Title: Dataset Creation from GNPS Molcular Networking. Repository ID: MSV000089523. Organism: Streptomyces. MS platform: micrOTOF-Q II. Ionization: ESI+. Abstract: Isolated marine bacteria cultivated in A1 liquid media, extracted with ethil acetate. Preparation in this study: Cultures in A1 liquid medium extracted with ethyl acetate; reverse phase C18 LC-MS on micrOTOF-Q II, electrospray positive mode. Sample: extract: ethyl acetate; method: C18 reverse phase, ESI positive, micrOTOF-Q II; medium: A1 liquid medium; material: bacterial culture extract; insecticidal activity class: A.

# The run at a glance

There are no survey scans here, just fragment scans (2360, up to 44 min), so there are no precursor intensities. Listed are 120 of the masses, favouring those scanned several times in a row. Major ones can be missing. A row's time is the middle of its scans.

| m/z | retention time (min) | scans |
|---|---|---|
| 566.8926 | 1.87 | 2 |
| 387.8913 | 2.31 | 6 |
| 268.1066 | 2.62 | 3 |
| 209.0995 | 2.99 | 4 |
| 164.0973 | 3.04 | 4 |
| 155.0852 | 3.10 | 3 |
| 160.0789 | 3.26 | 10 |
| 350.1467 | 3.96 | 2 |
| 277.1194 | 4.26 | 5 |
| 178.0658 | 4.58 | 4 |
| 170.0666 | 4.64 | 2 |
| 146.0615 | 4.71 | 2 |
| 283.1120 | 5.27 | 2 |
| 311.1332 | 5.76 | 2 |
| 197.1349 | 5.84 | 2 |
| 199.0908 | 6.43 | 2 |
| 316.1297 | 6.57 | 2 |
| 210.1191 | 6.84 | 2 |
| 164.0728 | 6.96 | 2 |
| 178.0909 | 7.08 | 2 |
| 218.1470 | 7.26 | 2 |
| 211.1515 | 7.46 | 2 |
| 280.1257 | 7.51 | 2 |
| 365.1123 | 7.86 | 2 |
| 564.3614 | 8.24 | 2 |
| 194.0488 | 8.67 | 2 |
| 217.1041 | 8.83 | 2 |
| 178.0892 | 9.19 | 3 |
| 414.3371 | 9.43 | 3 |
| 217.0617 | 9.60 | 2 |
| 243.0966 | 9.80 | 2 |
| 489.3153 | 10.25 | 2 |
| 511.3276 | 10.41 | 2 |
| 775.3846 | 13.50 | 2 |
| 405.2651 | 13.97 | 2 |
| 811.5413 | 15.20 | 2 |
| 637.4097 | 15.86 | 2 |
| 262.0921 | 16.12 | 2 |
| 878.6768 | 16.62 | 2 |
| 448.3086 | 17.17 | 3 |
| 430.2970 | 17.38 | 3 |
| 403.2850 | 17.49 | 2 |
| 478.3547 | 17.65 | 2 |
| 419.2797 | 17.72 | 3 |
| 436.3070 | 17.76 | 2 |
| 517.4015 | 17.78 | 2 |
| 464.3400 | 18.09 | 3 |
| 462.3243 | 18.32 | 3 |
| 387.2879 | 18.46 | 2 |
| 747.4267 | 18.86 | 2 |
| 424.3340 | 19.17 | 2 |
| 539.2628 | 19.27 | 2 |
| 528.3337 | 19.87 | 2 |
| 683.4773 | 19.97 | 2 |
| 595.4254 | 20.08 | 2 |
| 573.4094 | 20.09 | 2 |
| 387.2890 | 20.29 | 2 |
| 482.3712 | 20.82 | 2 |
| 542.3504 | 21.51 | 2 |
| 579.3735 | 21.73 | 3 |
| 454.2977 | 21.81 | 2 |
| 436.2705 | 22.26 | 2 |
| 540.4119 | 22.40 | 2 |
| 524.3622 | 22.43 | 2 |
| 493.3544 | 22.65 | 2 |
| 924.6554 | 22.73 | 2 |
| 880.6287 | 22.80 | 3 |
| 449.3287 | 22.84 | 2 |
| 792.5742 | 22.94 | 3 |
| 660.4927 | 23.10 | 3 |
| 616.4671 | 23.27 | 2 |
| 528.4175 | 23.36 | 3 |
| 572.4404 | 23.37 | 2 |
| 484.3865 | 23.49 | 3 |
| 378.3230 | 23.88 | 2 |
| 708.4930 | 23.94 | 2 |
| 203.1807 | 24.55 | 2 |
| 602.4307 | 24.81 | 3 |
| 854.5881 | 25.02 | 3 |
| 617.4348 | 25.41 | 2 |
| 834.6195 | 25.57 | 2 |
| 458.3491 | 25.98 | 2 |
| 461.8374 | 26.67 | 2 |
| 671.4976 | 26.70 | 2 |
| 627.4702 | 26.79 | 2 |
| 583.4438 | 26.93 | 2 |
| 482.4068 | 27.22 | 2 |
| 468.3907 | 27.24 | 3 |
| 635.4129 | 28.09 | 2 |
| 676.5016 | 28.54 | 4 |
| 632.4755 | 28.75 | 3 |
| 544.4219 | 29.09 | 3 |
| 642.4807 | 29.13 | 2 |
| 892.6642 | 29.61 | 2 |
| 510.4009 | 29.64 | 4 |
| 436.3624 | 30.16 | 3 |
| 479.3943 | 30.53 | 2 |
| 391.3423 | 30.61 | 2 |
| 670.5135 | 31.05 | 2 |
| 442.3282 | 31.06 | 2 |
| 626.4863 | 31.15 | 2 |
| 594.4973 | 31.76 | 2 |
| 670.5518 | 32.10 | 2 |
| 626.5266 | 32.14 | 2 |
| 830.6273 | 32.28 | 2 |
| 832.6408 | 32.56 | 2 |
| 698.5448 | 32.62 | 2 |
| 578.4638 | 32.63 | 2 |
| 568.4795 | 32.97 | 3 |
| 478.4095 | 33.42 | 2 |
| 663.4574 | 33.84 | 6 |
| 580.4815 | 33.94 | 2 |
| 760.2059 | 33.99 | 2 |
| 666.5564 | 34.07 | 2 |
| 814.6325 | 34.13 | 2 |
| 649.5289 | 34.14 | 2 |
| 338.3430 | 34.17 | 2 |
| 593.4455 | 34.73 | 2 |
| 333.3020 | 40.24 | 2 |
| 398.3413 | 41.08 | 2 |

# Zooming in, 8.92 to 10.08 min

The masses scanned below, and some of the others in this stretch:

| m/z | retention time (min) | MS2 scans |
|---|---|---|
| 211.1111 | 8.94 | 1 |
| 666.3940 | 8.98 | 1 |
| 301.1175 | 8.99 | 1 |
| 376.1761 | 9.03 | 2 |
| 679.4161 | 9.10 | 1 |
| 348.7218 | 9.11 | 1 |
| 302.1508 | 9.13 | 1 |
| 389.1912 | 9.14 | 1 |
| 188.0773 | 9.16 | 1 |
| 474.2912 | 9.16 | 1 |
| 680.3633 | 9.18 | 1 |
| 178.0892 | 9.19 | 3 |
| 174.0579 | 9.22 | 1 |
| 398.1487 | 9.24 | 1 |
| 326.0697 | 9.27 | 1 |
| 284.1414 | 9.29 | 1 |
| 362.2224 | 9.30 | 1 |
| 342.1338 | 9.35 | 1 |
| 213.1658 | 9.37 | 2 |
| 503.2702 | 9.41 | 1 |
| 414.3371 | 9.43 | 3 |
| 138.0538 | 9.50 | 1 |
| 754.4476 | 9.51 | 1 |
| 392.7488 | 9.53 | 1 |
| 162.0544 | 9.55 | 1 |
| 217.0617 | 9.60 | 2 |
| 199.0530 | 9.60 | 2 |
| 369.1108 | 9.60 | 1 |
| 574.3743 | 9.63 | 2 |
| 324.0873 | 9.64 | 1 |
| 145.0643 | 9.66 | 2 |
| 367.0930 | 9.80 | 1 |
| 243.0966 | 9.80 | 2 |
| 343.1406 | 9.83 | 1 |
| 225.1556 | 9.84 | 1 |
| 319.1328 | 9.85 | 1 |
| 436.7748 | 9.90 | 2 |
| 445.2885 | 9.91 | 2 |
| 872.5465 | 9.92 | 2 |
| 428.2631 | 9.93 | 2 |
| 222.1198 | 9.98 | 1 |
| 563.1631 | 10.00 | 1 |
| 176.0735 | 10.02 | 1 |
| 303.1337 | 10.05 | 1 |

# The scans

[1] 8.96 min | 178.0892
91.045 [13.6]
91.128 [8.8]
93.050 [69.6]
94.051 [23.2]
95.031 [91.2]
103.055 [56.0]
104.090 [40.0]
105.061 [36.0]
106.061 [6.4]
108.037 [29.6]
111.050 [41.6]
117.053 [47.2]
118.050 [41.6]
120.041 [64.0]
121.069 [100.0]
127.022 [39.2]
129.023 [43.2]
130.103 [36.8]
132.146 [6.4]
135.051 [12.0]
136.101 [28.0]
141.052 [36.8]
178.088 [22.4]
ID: Neutral losses: C2H5NO2 to 103.055. No confident formula. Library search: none.

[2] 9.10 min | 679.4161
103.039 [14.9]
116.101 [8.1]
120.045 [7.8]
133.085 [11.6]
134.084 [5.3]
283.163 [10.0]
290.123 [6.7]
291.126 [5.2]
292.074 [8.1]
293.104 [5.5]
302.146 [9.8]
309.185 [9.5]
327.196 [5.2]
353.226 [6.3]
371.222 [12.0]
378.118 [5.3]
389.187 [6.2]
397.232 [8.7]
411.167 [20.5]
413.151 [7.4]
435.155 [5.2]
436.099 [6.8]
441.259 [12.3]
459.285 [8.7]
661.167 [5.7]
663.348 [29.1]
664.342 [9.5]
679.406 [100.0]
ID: Tentative composition C30H63O16+. The call may need more than this one scan.

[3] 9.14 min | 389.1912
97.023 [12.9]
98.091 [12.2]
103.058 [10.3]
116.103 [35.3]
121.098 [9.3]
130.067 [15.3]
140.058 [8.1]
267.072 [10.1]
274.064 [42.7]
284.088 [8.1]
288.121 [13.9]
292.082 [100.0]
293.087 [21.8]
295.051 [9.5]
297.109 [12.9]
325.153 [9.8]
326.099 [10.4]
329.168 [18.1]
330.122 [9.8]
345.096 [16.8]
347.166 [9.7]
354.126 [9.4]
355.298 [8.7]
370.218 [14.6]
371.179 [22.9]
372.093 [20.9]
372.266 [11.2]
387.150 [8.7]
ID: Neutral losses: H2O to 371.179, C2H4O2 to 329.168. No confident formula. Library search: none.

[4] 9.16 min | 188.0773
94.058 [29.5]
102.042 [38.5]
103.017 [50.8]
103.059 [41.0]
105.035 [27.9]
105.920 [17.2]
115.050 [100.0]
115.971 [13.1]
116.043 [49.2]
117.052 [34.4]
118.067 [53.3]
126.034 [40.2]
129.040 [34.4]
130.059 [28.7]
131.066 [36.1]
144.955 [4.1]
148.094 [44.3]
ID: By mass alone: 117.052 C5H9O3+. No confident formula. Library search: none.

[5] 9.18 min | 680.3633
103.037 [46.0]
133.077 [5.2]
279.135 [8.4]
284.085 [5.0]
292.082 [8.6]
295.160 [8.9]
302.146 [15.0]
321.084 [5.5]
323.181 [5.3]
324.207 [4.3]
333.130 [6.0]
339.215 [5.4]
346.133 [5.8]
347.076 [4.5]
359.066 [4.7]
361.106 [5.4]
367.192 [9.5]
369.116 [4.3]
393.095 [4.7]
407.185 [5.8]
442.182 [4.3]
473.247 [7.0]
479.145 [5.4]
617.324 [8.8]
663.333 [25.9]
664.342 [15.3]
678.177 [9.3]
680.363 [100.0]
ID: Neutral losses: NH3 to 663.333. By mass alone: 103.037 C4H7O3+. Candidate ion formulas, none certain: C42H50NO7+, score 0.10. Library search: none.

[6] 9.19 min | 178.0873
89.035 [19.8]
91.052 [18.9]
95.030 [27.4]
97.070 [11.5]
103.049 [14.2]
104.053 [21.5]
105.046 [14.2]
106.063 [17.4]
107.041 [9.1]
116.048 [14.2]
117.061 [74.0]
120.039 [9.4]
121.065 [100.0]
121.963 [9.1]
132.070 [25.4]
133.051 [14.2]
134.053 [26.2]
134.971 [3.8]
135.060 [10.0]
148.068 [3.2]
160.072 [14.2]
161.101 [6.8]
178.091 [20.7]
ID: Ion C10H12NO2+, likely [M+H]+ of C10H11NO2; structure open. Much of the strong signal is not assigned to this ion.

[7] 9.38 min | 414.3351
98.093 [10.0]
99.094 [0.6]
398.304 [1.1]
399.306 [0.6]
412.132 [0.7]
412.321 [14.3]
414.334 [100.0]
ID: Ion formula C27H44NO2+; adduct and structure open.

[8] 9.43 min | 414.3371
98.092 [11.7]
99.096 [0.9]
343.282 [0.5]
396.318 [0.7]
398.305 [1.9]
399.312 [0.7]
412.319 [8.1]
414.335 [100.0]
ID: Ion C27H44NO2+, likely [M+H]+ of C27H43NO2; structure open.

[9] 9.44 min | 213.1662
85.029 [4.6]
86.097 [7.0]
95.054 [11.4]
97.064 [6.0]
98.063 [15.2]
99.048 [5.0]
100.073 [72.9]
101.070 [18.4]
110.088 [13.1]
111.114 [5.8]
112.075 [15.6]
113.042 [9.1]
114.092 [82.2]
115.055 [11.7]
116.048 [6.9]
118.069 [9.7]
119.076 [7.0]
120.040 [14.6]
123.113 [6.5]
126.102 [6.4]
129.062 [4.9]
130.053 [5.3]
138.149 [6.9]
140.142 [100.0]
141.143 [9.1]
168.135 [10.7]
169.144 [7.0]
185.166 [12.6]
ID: No confident formula. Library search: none.

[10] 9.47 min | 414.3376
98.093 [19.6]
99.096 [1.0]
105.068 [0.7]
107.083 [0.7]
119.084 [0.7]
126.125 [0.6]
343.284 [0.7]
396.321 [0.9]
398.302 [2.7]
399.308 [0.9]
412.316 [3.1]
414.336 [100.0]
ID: Ion C27H44NO2+, likely [M+H]+ of C27H43NO2; structure open.

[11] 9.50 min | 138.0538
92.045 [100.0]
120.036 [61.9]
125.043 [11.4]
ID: Tentative composition C5H9NNaO2+. Confidence 0.54.
Ranked candidates for C5H9NO2 [M+Na]+:
Proline, O=C(O)C1CCCN1 (30%)
other (70%)
Annotated peaks:
92.045 = C4H7NNa+ (CH2O2 lost)

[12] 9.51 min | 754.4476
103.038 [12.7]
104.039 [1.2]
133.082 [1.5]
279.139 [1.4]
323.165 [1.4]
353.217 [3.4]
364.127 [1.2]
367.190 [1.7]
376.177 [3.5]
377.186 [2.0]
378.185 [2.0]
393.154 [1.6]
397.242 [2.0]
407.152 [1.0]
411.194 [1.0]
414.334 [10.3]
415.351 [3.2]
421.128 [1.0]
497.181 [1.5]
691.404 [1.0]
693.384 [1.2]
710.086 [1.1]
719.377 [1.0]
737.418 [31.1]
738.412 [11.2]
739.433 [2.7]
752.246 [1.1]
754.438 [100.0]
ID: Neutral losses: NH3 to 737.418. By mass alone: 103.038 C4H7O3+. Candidate ion formulas, none certain: C45H60N3O7+, score 0.29. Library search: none.

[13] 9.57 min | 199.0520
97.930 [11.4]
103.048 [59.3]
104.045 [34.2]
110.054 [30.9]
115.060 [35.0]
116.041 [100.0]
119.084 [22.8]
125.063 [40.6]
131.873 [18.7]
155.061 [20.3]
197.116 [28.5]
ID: Neutral losses: CO2 to 155.061. No confident formula. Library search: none.

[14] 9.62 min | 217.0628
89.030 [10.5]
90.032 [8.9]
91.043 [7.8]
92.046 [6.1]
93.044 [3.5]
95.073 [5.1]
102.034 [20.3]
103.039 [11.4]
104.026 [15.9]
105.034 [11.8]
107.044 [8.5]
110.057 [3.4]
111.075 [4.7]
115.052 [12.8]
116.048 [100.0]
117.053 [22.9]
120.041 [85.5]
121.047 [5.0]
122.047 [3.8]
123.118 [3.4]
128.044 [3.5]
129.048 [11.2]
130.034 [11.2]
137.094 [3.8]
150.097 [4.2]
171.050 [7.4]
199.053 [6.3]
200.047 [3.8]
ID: Tentative composition C11H9N2O3+. Confidence 0.59.
Annotated peaks:
90.032 = C6H4N+
102.034 = C7H4N+
105.034 = C7H5O+
115.052 = C9H7+
116.048 = C8H6N+

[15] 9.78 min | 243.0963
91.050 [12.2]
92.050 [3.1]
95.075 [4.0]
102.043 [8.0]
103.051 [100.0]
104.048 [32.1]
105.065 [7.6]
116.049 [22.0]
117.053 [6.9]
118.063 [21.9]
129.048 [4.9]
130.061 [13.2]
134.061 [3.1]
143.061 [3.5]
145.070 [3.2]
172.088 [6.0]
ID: Candidate ion formulas, none certain: C10H15N2O5+, score 0.08. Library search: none.

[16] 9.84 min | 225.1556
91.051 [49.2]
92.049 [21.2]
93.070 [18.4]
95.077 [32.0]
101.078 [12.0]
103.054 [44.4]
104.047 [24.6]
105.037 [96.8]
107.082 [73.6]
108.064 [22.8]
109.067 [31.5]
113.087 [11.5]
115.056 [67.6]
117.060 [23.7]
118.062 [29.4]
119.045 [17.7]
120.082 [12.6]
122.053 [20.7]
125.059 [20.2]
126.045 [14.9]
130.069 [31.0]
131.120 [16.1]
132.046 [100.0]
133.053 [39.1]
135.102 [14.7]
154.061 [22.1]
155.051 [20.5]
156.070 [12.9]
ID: By mass alone: 108.064 C3H10NO3+. No confident formula. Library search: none.

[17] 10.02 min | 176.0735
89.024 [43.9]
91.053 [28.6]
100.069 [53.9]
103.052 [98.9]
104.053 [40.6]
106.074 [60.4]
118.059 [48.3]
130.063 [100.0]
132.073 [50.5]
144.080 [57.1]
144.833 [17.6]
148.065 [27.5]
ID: Tentative composition C10H10NO2+. This scan alone may not settle the call. Much of the strong signal is not assigned to this ion.

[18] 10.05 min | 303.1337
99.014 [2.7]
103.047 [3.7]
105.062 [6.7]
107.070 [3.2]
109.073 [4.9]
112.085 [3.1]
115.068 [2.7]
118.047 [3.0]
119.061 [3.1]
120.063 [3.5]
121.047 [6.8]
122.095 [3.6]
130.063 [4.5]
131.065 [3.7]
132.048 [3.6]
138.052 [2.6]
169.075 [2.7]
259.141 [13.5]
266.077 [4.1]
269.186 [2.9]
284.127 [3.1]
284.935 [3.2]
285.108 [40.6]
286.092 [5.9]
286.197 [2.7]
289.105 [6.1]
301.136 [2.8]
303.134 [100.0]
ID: Neutral losses: CO2 to 259.141. By mass alone: 107.070 C4H11O3+. No confident formula. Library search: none.

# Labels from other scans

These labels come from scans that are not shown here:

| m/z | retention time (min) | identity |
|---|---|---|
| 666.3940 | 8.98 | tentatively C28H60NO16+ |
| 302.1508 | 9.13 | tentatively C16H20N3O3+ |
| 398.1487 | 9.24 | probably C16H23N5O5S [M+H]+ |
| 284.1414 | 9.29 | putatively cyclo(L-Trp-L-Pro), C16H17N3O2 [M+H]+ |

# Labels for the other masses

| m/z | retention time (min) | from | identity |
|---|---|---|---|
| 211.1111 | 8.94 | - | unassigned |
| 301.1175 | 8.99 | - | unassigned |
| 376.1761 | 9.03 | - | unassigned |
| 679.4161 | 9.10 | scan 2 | tentatively C30H63O16+ |
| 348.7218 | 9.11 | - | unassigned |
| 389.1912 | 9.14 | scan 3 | unassigned |
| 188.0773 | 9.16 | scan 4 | unassigned |
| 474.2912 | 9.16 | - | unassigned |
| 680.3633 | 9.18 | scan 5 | unassigned |
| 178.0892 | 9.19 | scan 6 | probably C10H11NO2 [M+H]+ (the spectrum may be mixed) |
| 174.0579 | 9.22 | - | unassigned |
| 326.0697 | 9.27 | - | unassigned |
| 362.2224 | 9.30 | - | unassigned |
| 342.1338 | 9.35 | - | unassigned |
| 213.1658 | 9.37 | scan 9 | unassigned |
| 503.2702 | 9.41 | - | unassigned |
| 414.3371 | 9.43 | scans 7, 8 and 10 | probably C27H43NO2 [M+H]+ |
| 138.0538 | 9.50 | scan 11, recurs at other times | tentatively C5H9NNaO2+ (perhaps background, or a peak's tail) |
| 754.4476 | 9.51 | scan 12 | unassigned |
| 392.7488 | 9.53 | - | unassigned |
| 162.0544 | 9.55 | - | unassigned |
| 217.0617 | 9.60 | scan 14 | tentatively C11H9N2O3+ |
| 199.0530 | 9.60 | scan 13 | unassigned |
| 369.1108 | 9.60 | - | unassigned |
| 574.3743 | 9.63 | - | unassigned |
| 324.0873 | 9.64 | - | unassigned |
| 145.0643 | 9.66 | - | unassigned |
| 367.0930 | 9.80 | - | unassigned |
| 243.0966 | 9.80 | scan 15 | unassigned |
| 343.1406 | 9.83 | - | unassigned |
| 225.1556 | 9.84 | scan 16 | unassigned |
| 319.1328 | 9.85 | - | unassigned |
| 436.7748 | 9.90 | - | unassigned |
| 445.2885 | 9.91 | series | probably an ethoxylated polymer, one of a series with steps of C2H4O |
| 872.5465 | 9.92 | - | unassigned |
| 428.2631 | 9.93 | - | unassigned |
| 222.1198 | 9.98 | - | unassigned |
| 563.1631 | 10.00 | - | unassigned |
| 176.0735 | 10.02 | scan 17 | tentatively C10H10NO2+ (the spectrum may be mixed) |
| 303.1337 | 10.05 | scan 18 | unassigned |